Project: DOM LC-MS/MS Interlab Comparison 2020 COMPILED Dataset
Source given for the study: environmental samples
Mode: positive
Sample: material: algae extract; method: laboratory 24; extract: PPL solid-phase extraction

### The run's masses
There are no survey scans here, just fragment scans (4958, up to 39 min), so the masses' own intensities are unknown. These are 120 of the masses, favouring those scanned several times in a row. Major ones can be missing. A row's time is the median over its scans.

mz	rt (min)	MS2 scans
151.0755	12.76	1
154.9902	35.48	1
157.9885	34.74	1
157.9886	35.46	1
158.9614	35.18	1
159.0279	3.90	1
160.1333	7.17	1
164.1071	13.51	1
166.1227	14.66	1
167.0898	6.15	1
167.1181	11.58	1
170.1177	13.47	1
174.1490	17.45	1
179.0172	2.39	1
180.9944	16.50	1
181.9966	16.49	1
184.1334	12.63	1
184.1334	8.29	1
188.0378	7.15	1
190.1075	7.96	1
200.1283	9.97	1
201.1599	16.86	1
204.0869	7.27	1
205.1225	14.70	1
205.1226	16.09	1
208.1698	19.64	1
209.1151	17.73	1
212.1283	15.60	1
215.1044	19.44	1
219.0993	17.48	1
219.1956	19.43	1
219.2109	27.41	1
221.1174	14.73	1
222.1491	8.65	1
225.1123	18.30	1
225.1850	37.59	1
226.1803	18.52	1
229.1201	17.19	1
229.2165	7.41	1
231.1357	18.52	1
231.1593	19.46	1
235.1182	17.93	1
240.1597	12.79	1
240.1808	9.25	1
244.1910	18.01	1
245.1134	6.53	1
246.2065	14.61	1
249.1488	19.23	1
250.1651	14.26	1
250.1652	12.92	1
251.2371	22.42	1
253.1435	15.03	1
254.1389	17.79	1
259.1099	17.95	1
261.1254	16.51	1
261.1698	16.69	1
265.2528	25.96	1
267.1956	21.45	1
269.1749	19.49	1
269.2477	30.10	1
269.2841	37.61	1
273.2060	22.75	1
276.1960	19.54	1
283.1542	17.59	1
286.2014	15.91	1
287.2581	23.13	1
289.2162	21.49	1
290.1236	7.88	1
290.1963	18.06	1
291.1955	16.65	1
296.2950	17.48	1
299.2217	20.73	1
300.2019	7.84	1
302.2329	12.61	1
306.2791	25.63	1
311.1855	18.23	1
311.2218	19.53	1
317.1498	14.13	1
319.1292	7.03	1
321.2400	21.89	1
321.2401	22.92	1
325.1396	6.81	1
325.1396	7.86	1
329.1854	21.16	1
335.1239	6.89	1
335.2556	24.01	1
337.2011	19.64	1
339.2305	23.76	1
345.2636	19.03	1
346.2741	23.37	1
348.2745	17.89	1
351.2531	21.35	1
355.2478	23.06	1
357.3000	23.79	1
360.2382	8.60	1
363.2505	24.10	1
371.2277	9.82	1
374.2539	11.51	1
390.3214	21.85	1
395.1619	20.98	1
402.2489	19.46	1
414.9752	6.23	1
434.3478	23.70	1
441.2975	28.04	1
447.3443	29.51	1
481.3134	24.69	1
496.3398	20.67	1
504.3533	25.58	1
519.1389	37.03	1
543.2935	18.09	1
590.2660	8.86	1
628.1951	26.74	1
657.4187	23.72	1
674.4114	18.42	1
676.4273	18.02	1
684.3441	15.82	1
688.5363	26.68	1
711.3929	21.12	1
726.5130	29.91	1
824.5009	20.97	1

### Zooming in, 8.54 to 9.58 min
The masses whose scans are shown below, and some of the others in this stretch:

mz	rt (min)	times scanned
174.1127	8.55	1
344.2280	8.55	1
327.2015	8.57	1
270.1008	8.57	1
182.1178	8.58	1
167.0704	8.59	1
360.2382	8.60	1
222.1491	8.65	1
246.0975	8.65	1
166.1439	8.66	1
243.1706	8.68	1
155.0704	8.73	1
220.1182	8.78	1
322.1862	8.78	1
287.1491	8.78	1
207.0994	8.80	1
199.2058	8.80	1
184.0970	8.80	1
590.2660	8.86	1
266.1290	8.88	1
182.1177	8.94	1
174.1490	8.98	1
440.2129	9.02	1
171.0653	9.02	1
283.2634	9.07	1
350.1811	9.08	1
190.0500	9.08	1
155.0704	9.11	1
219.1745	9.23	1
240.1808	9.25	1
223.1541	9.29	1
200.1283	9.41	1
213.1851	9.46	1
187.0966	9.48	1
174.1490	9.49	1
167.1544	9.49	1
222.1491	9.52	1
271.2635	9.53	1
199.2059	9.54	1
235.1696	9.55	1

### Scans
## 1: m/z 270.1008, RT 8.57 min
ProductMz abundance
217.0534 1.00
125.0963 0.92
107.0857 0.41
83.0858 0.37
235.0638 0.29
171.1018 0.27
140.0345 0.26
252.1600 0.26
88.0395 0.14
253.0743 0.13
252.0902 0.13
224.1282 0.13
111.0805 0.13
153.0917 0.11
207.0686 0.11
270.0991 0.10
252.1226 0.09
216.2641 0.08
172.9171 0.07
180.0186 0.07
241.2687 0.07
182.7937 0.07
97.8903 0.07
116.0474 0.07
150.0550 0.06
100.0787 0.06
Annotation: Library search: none. Tentative formulas, best first: C9H20NO6S+ 0.79; C12H17ClN3O2+ 0.08. The first would be C9H19NO6S as [M+H]+. Under C9H20NO6S+: fragment formulas: 253.0743 C9H17O6S+, 252.0902 C9H18NO5S+, 235.0638 C9H15O5S+, 217.0534 C9H13O4S+, 207.0686 C8H15O4S+, 171.1018 C9H15O3+, 150.0550 C8H8NO2+, 140.0345 C6H6NO3+, 125.0963 C8H13O+, 111.0805 C7H11O+, 107.0857 C8H11+, 88.0395 C3H6NO2+, 83.0858 C6H11+. Neutral losses: NH3 to 253.0743, H2O to 252.0902, H2O + NH3 to 235.0638.

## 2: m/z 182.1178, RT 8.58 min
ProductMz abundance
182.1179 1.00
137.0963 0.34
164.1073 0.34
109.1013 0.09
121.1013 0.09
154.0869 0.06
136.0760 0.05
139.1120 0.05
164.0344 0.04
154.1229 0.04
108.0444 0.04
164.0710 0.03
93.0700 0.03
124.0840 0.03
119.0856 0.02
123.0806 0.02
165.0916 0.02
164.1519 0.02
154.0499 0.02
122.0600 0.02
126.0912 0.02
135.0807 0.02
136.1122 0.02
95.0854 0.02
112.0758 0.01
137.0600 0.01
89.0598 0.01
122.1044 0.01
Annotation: Ion formula C10H16NO2+; adduct and structure open. (p = 1.00).
Annotated peaks:
m/z 93.0700 C7H9+ (loss of C3H7NO2)
m/z 95.0854 C7H11+ (loss of C3H5NO2)
m/z 108.0444 C6H6NO+ (loss of C4H10O)
m/z 109.1013 C8H13+ (loss of C2H3NO2)
m/z 112.0758 C6H10NO+ (loss of C4H6O)
m/z 119.0856 C9H11+ (loss of CH5NO2)
m/z 122.0600 C7H8NO+ (loss of C3H8O)
m/z 123.0806 C8H11O+ (loss of C2H5NO)
m/z 126.0912 C7H12NO+ (loss of C3H4O)
m/z 135.0807 C9H11O+ (loss of CH5NO)
m/z 136.0760 C8H10NO+ (loss of C2H6O)
m/z 136.1122 C9H14N+ (loss of CH2O2)
m/z 137.0963 C9H13O+ (loss of CH3NO)
m/z 139.1120 C9H15O+ (loss of HNCO)
m/z 154.0869 C8H12NO2+ (loss of C2H4)
m/z 154.1229 C9H16NO+ (loss of CO)
m/z 164.1073 C10H14NO+ (loss of H2O)
m/z 165.0916 C10H13O2+ (loss of NH3)
m/z 182.1179 C10H16NO2+ precursor
Ranked candidates for C10H15NO2 [M+H]+:
1,8,8-trimethyl-3-azabicyclo[3.2.1]octane-2,4-dione, CC12CCC(C(=O)NC1=O)C2(C)C 0.10
something else 0.90

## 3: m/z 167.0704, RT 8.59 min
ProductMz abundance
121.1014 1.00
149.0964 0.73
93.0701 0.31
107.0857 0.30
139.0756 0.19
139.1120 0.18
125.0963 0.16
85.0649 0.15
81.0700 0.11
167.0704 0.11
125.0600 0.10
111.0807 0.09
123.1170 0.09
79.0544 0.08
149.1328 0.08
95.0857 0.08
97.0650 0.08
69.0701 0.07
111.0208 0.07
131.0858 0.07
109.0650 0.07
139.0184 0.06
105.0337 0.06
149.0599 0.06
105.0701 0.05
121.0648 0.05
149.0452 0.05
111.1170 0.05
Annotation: C9H11O3+; most likely C9H10O3 as [M+H]+. No structure assigned.

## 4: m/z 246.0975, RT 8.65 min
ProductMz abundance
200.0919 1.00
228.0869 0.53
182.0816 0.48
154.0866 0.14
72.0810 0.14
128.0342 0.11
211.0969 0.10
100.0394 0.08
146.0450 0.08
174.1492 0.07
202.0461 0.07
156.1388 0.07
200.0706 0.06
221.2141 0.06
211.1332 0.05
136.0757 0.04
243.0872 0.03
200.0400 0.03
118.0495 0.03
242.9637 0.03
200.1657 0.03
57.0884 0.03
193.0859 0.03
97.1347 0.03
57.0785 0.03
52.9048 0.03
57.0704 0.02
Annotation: C10H16NO6+; most likely C10H15NO6 as [M+H]+. No structure assigned. (p = 0.87).
Annotated peaks:
m/z 72.0810 C4H10N+
m/z 100.0394 C4H6NO2+
m/z 128.0342 C5H6NO3+
m/z 136.0757 C8H10NO+
m/z 146.0450 C5H8NO4+
m/z 154.0866 C8H12NO2+ (loss of C2H4O4)
m/z 182.0816 C9H12NO3+ (loss of CH2O2 + H2O)
m/z 200.0919 C9H14NO4+ (loss of CH2O2)
m/z 228.0869 C10H14NO5+ (loss of H2O)

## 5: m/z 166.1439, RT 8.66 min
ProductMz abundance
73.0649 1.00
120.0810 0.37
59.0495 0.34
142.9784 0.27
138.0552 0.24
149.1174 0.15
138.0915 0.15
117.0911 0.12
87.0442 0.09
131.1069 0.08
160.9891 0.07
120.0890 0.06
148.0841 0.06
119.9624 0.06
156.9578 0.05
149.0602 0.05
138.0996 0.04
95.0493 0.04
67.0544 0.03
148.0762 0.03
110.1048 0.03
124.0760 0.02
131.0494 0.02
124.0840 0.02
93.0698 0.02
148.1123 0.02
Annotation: C7H20NO3+; most likely C7H16O3 as [M+NH4]+. No structure assigned. (p = 0.99). Likely class: Organooxygen compounds.
Annotated peaks:
m/z 59.0495 C3H7O+
m/z 73.0649 C4H9O+
m/z 87.0442 C4H7O2+
m/z 117.0911 C6H13O2+
m/z 131.1069 C7H15O2+ (loss of H2O + NH3)
m/z 149.1174 C7H17O3+ (loss of NH3)

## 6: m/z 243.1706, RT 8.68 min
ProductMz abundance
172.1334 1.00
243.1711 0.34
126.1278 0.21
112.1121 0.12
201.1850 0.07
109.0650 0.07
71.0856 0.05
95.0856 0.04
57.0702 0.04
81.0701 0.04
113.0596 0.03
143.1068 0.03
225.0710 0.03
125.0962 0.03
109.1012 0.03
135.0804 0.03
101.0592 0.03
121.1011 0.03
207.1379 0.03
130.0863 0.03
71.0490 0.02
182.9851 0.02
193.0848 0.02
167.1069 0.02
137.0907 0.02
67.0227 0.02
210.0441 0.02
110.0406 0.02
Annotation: C12H23N2O3+; most likely C12H22N2O3 as [M+H]+. No structure assigned. (p = 0.82). Likely class: Carboxylic acids and derivatives.
Annotated peaks:
m/z 71.0856 C5H11+
m/z 95.0856 C7H11+
m/z 109.0650 C7H9O+
m/z 112.1121 C7H14N+
m/z 126.1278 C8H16N+
m/z 172.1334 C9H18NO2+ (loss of C3H5NO)
m/z 243.1711 C12H23N2O3+ precursor

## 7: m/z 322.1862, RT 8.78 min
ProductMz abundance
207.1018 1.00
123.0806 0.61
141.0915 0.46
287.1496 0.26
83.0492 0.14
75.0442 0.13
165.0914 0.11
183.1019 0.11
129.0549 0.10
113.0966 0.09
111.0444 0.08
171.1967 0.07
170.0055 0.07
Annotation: C14H28NO7+; most likely C14H24O7 as [M+NH4]+. No structure assigned. (p = 0.95).
Annotated peaks:
m/z 75.0442 C3H7O2+
m/z 83.0492 C5H7O+
m/z 111.0444 C6H7O2+
m/z 113.0966 C7H13O+
m/z 123.0806 C8H11O+
m/z 129.0549 C6H9O3+
m/z 141.0915 C8H13O2+
m/z 165.0914 C10H13O2+
m/z 207.1018 C12H15O3+
m/z 287.1496 C14H23O6+ (loss of H2O + NH3)

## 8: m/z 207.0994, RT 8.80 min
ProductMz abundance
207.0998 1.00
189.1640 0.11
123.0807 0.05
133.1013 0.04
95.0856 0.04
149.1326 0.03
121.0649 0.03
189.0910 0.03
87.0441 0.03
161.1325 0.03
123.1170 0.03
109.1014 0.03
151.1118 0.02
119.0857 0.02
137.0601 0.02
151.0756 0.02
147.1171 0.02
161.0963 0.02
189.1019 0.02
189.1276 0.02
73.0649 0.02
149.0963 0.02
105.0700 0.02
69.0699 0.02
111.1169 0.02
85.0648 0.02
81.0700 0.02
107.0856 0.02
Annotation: Ion formula C10H16NaO3+; adduct and structure open. This ion alone may not settle the call. (p = 0.97).
Annotated peaks:
m/z 69.0699 C5H9+
m/z 73.0649 C4H9O+
m/z 81.0700 C6H9+
m/z 85.0648 C5H9O+
m/z 87.0441 C4H7O2+
m/z 95.0856 C7H11+
m/z 105.0700 C8H9+
m/z 107.0856 C8H11+
m/z 109.1014 C8H13+ (loss of C2H3NaO3)
m/z 111.1169 C8H15+ (loss of C2HNaO3)
m/z 119.0857 C9H11+
m/z 121.0649 C8H9O+
m/z 123.0807 C8H11O+ (loss of C2H5NaO2)
m/z 123.1170 C9H15+ (loss of CHNaO3)
m/z 133.1013 C10H13+
m/z 137.0601 C8H9O2+
m/z 149.0963 C10H13O+
m/z 151.0756 C9H11O2+
m/z 207.0998 C10H16NaO3+ precursor

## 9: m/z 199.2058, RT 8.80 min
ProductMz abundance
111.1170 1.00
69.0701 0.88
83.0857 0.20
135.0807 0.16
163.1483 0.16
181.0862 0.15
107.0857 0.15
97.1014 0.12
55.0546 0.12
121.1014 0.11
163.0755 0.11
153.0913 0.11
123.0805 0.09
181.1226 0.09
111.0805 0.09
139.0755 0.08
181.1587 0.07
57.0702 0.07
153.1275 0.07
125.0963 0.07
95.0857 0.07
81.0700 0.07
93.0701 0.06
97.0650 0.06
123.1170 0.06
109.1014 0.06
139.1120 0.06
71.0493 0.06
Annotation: C13H27O+; most likely C13H26O as [M+H]+. No structure assigned. (p = 0.96).
Annotated peaks:
m/z 55.0546 C4H7+
m/z 57.0702 C4H9+
m/z 69.0701 C5H9+
m/z 71.0493 C4H7O+
m/z 81.0700 C6H9+
m/z 83.0857 C6H11+
m/z 95.0857 C7H11+
m/z 97.1014 C7H13+
m/z 109.1014 C8H13+
m/z 111.1170 C8H15+ (loss of C5H12O)

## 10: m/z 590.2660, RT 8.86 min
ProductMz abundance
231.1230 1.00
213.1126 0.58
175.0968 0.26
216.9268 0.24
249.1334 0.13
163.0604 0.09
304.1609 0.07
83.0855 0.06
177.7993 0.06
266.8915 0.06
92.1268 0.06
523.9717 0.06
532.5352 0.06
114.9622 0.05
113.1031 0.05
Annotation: C23H44NO16+; most likely C23H40O16 as [M+NH4]+. No structure assigned. (p = 0.95).
Annotated peaks:
m/z 83.0855 C6H11+
m/z 163.0604 C6H11O5+
m/z 175.0968 C8H15O4+
m/z 213.1126 C11H17O4+
m/z 231.1230 C11H19O5+
m/z 249.1334 C11H21O6+

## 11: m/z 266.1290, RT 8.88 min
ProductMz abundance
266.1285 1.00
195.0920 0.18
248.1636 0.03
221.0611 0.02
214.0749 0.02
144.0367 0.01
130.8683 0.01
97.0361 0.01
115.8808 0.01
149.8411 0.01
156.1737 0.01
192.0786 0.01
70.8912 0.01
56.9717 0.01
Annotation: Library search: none. Tentative formulas, best first: C16H16N3O+ 0.11.

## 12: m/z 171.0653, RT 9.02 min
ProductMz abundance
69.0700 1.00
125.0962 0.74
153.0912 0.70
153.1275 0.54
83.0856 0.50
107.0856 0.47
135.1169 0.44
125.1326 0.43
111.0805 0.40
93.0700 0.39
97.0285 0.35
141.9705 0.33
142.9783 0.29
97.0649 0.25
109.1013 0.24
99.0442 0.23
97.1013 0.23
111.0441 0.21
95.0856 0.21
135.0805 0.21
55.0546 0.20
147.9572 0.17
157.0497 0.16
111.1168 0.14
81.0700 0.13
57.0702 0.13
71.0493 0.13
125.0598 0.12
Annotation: C8H11O4+; most likely C8H10O4 as [M+H]+. No structure assigned.

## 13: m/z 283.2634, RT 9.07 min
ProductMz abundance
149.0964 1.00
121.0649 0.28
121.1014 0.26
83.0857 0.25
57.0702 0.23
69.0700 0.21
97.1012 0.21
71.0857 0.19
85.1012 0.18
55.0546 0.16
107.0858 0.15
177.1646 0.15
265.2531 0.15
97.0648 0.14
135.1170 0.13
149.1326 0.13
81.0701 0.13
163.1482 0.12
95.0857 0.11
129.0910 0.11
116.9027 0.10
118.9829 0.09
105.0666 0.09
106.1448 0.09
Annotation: Ion formula C18H35O2+; adduct and structure open. (p = 1.00). Likely class: Fatty Acyls.
Annotated peaks:
m/z 55.0546 C4H7+
m/z 57.0702 C4H9+
m/z 69.0700 C5H9+
m/z 71.0857 C5H11+
m/z 81.0701 C6H9+
m/z 83.0857 C6H11+
m/z 85.1012 C6H13+
m/z 95.0857 C7H11+
m/z 97.0648 C6H9O+
m/z 97.1012 C7H13+
m/z 107.0858 C8H11+
m/z 129.0910 C7H13O2+
m/z 135.1170 C10H15+
m/z 149.1326 C11H17+
m/z 265.2531 C18H33O+ (loss of H2O)

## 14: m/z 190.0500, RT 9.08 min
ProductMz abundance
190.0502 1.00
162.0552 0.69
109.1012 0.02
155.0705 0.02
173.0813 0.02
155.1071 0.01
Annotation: C10H8NO3+; most likely C10H7NO3 as [M+H]+. No structure assigned. The call may need more than this one scan. (p = 0.70).
Annotated peaks:
m/z 162.0552 C9H8NO2+ (loss of CO)
m/z 190.0502 C10H8NO3+ precursor
Ranked candidates for C10H7NO3 [M+H]+:
Kynurenic acid, O=C(O)c1cc(=O)c2ccccc2[nH]1 0.45
8-hydroxy-2-quinolinecarboxylic acid, O=C(O)c1ccc2cccc(O)c2n1 0.04
something else 0.51

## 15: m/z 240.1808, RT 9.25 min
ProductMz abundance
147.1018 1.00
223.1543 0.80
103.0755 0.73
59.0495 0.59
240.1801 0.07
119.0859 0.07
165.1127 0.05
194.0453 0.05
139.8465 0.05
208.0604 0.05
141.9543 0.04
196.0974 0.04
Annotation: Likely Tetraglyme, COCCOCCOCCOCCOC (C10H22O5, [M+NH4]+). (p = 0.88). Likely class: Organooxygen compounds.
Annotated peaks:
m/z 59.0495 C3H7O+
m/z 103.0755 C5H11O2+ (*CCOCCOC)
m/z 119.0859 C9H11+
m/z 147.1018 C7H15O3+ (*CCOCCOCCOC)
m/z 165.1127 C7H17O4+ (*OCCOCCOCCOC)
m/z 223.1543 C10H23O5+ (loss of NH3)
m/z 240.1801 C10H26NO5+ precursor
Ranked candidates for C10H22O5 [M+NH4]+:
Tetraglyme, COCCOCCOCCOCCOC 0.88
something else 0.12

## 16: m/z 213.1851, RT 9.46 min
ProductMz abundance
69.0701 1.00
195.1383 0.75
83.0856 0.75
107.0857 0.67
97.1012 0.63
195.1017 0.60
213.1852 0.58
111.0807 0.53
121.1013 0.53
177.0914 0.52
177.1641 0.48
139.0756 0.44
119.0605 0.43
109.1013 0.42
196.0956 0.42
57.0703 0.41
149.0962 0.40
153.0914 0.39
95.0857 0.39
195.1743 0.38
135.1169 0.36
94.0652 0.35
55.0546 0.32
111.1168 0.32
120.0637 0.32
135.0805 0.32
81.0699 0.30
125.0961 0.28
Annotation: C13H25O2+; most likely C13H24O2 as [M+H]+. No structure assigned. (p = 0.81).
Annotated peaks:
m/z 55.0546 C4H7+
m/z 57.0703 C4H9+
m/z 69.0701 C5H9+
m/z 81.0699 C6H9+
m/z 83.0856 C6H11+
m/z 95.0857 C7H11+
m/z 97.1012 C7H13+
m/z 107.0857 C8H11+
m/z 109.1013 C8H13+
m/z 111.0807 C7H11O+
m/z 111.1168 C8H15+
m/z 125.0961 C8H13O+ (loss of C5H12O)
m/z 135.1169 C10H15+
m/z 177.1641 C13H21+ (loss of 2 H2O)
m/z 195.1743 C13H23O+ (loss of H2O)
m/z 213.1852 C13H25O2+ precursor

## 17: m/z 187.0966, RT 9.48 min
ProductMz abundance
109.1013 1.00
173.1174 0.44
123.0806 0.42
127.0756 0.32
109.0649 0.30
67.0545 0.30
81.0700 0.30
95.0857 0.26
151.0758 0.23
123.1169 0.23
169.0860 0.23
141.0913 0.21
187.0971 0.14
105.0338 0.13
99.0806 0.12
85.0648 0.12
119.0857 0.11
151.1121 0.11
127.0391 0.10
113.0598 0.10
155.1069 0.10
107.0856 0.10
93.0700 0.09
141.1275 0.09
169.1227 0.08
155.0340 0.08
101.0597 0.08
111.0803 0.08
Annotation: C9H15O4+; most likely C9H14O4 as [M+H]+. No structure assigned. (p = 0.94).
Annotated peaks:
m/z 67.0545 C5H7+
m/z 81.0700 C6H9+
m/z 85.0648 C5H9O+
m/z 93.0700 C7H9+ (loss of C2H6O4)
m/z 95.0857 C7H11+ (loss of C2H4O4)
m/z 99.0806 C6H11O+ (loss of C3H4O3)
m/z 101.0597 C5H9O2+ (loss of C4H6O2)
m/z 105.0338 C7H5O+
m/z 107.0856 C8H11+ (loss of CH4O4)
m/z 109.0649 C7H9O+ (loss of C2H6O3)
m/z 109.1013 C8H13+ (loss of CH2O4)
m/z 111.0803 C7H11O+ (loss of C2H4O3)
m/z 113.0598 C6H9O2+ (loss of C3H6O2)
m/z 123.0806 C8H11O+ (loss of CH2O2 + H2O)
m/z 127.0391 C6H7O3+ (loss of C3H8O)
m/z 127.0756 C7H11O2+ (loss of C2H4O2)
m/z 141.0913 C8H13O2+ (loss of CH2O2)
m/z 151.0758 C9H11O2+ (loss of 2 H2O)
m/z 169.0860 C9H13O3+ (loss of H2O)
m/z 187.0971 C9H15O4+ precursor

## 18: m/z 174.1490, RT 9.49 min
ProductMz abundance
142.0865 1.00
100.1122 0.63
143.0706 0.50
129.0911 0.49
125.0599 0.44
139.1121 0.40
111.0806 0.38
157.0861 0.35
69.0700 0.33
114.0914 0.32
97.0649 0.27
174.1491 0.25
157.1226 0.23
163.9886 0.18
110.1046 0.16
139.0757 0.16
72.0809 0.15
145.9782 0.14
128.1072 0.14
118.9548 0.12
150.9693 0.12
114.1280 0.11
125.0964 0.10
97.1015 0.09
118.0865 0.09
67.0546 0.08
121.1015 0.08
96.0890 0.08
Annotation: Ion formula C9H20NO2+; adduct and structure open. (p = 1.00).
Annotated peaks:
m/z 67.0546 C5H7+
m/z 69.0700 C5H9+
m/z 72.0809 C4H10N+
m/z 97.0649 C6H9O+
m/z 97.1015 C7H13+ (loss of C2H7NO2)
m/z 100.1122 C6H14N+ (loss of C3H6O2)
m/z 111.0806 C7H11O+
m/z 114.0914 C6H12NO+ (loss of C3H8O)
m/z 114.1280 C7H16N+ (loss of C2H4O2)
m/z 118.0865 C5H12NO2+ (loss of C4H8)
m/z 125.0964 C8H13O+
m/z 128.1072 C7H14NO+ (loss of C2H6O)
m/z 129.0911 C7H13O2+ (loss of C2H7N)
m/z 139.1121 C9H15O+ (loss of H2O + NH3)
m/z 157.1226 C9H17O2+ (loss of NH3)
m/z 174.1491 C9H20NO2+ precursor

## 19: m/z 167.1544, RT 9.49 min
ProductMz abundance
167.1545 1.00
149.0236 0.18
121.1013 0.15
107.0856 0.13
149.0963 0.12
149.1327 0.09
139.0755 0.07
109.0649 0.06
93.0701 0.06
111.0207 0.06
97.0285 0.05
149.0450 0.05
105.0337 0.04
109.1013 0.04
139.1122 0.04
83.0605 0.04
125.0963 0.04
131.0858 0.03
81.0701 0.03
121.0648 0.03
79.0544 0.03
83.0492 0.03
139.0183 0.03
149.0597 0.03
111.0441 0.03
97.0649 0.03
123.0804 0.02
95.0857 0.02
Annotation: Best ion formula, uncertain: C10H19N2+. The call may need more than this one scan.

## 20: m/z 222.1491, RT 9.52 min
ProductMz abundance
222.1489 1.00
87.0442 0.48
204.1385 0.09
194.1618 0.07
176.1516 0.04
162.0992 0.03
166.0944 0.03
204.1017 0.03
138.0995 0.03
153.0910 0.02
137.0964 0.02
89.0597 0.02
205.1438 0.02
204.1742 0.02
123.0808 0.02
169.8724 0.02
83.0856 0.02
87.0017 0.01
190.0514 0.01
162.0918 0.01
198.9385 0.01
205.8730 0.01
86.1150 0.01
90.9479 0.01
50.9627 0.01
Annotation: Best ion formula, uncertain: C13H20NO2+. (p = 0.83).
Annotated peaks:
m/z 87.0442 C4H7O2+
m/z 123.0808 C8H11O+ (loss of C5H9NO)
m/z 137.0964 C9H13O+ (loss of C4H7NO)
m/z 153.0910 C9H13O2+ (loss of C4H7N)
m/z 204.1385 C13H18NO+ (loss of H2O)
m/z 222.1489 C13H20NO2+ precursor

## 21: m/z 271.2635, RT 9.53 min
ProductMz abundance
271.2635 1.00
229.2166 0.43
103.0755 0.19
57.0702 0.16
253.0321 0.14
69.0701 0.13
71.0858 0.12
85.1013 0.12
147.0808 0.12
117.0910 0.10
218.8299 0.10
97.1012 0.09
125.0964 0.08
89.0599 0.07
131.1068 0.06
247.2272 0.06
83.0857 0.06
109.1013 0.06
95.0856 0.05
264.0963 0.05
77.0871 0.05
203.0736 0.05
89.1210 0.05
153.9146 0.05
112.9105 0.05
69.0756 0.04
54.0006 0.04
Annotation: C17H35O2+; most likely C17H34O2 as [M+H]+. No structure assigned. (p = 0.95). Likely class: Fatty Acyls.
Annotated peaks:
m/z 57.0702 C4H9+
m/z 69.0701 C5H9+
m/z 71.0858 C5H11+
m/z 83.0857 C6H11+
m/z 85.1013 C6H13+
m/z 95.0856 C7H11+
m/z 97.1012 C7H13+
m/z 103.0755 C5H11O2+
m/z 109.1013 C8H13+
m/z 117.0910 C6H13O2+
m/z 125.0964 C8H13O+
m/z 131.1068 C7H15O2+
m/z 229.2166 C14H29O2+ (loss of C3H6)
m/z 271.2635 C17H35O2+ precursor

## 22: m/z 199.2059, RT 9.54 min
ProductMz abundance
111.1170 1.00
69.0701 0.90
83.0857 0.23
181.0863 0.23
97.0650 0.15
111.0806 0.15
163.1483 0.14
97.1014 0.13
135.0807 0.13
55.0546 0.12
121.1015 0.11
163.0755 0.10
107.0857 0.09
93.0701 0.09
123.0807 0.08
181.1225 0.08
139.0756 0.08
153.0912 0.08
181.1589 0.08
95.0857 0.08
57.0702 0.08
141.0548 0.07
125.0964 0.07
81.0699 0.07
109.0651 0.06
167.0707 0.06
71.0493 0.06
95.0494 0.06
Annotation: C13H27O+; most likely C13H26O as [M+H]+. No structure assigned. (p = 0.95).
Annotated peaks:
m/z 55.0546 C4H7+
m/z 57.0702 C4H9+
m/z 69.0701 C5H9+
m/z 71.0493 C4H7O+
m/z 81.0699 C6H9+
m/z 83.0857 C6H11+
m/z 95.0857 C7H11+
m/z 97.1014 C7H13+
m/z 111.1170 C8H15+ (loss of C5H12O)

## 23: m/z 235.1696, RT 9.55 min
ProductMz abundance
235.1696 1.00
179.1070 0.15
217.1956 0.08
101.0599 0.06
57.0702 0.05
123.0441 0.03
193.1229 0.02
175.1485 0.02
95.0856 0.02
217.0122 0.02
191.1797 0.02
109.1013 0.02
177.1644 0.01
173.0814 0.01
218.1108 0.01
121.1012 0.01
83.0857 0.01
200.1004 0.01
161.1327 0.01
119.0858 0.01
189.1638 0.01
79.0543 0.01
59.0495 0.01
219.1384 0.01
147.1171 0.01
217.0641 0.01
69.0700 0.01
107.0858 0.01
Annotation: C15H23O2+; most likely C15H22O2 as [M+H]+. No structure assigned. (p = 0.96).
Annotated peaks:
m/z 57.0702 C4H9+
m/z 59.0495 C3H7O+
m/z 69.0700 C5H9+
m/z 79.0543 C6H7+
m/z 83.0857 C6H11+
m/z 95.0856 C7H11+
m/z 101.0599 C5H9O2+
m/z 107.0858 C8H11+
m/z 109.1013 C8H13+
m/z 119.0858 C9H11+
m/z 123.0441 C7H7O2+
m/z 147.1171 C11H15+ (loss of C4H8O2)
m/z 161.1327 C12H17+ (loss of C3H6O2)
m/z 175.1485 C13H19+ (loss of C2H4O2)
m/z 177.1644 C13H21+ (loss of C2H2O2)
m/z 179.1070 C11H15O2+ (loss of C4H8)
m/z 189.1638 C14H21+ (loss of CH2O2)
m/z 191.1797 C14H23+ (loss of CO2)
m/z 193.1229 C12H17O2+ (loss of C3H6)
m/z 219.1384 C14H19O2+ (loss of CH4)
m/z 235.1696 C15H23O2+ precursor

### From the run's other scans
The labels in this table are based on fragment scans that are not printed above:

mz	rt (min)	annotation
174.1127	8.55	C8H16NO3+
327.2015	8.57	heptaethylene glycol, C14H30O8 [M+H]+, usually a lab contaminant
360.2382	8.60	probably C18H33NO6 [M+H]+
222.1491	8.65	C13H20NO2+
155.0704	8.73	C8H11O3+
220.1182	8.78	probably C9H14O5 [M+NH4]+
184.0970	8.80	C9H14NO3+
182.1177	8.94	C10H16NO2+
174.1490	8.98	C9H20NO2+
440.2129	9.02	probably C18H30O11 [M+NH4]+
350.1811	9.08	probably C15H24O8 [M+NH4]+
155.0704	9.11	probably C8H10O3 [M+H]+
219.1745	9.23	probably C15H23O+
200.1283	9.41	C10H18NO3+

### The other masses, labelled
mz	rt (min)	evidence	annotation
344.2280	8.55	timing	probably [M+NH4]+ of the molecule that gives 327.2015 (heptaethylene glycol), usually a lab contaminant
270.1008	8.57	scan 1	not assigned
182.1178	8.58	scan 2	C10H16NO2+
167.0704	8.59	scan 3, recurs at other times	probably C9H10O3 [M+H]+ (perhaps background, or a peak's tail)
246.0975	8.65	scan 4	probably C10H15NO6 [M+H]+
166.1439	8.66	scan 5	probably C7H16O3 [M+NH4]+
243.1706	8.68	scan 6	probably C12H22N2O3 [M+H]+
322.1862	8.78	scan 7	probably C14H24O7 [M+NH4]+
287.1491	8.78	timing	probably [M+H-H2O]+ of the molecule that gives 322.1862 (C14H24O7)
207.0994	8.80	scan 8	probably C10H16NaO3+
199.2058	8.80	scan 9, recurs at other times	probably C13H26O [M+H]+ (perhaps background, or a peak's tail)
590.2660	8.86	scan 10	probably C23H40O16 [M+NH4]+
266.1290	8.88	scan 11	not assigned
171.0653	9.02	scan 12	probably C8H10O4 [M+H]+
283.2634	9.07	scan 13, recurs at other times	C18H35O2+ (perhaps background, or a peak's tail)
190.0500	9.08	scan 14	probably C10H7NO3 [M+H]+
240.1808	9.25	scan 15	likely Tetraglyme, C10H22O5 [M+NH4]+, usually a lab contaminant
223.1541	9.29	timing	probably [M+H]+ of the molecule that gives 240.1808 (likely Tetraglyme), usually a lab contaminant
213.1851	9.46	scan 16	probably C13H24O2 [M+H]+
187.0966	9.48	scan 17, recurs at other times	probably C9H14O4 [M+H]+ (perhaps background, or a peak's tail)
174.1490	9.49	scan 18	C9H20NO2+
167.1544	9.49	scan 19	tentatively C10H19N2+
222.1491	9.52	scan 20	tentatively C13H20NO2+
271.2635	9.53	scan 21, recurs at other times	probably C17H34O2 [M+H]+ (perhaps background, or a peak's tail)
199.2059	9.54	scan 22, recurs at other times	probably C13H26O [M+H]+ (perhaps background, or a peak's tail)
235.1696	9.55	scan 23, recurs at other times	probably C15H22O2 [M+H]+ (perhaps background, or a peak's tail)

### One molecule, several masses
- At 8.57 min, 2 masses probably come from one molecule, heptaethylene glycol (C14H30O8), usually a lab contaminant: 327.2015 [M+H]+ and 344.2280 [M+NH4]+.
- At 8.78 min, 2 masses probably come from one molecule, C14H24O7: 322.1862 [M+NH4]+ and 287.1491 [M+H-H2O]+.
- At 9.25 min, 2 masses probably come from one molecule, likely Tetraglyme (C10H22O5), usually a lab contaminant: 240.1808 [M+NH4]+ and 223.1541 [M+H]+.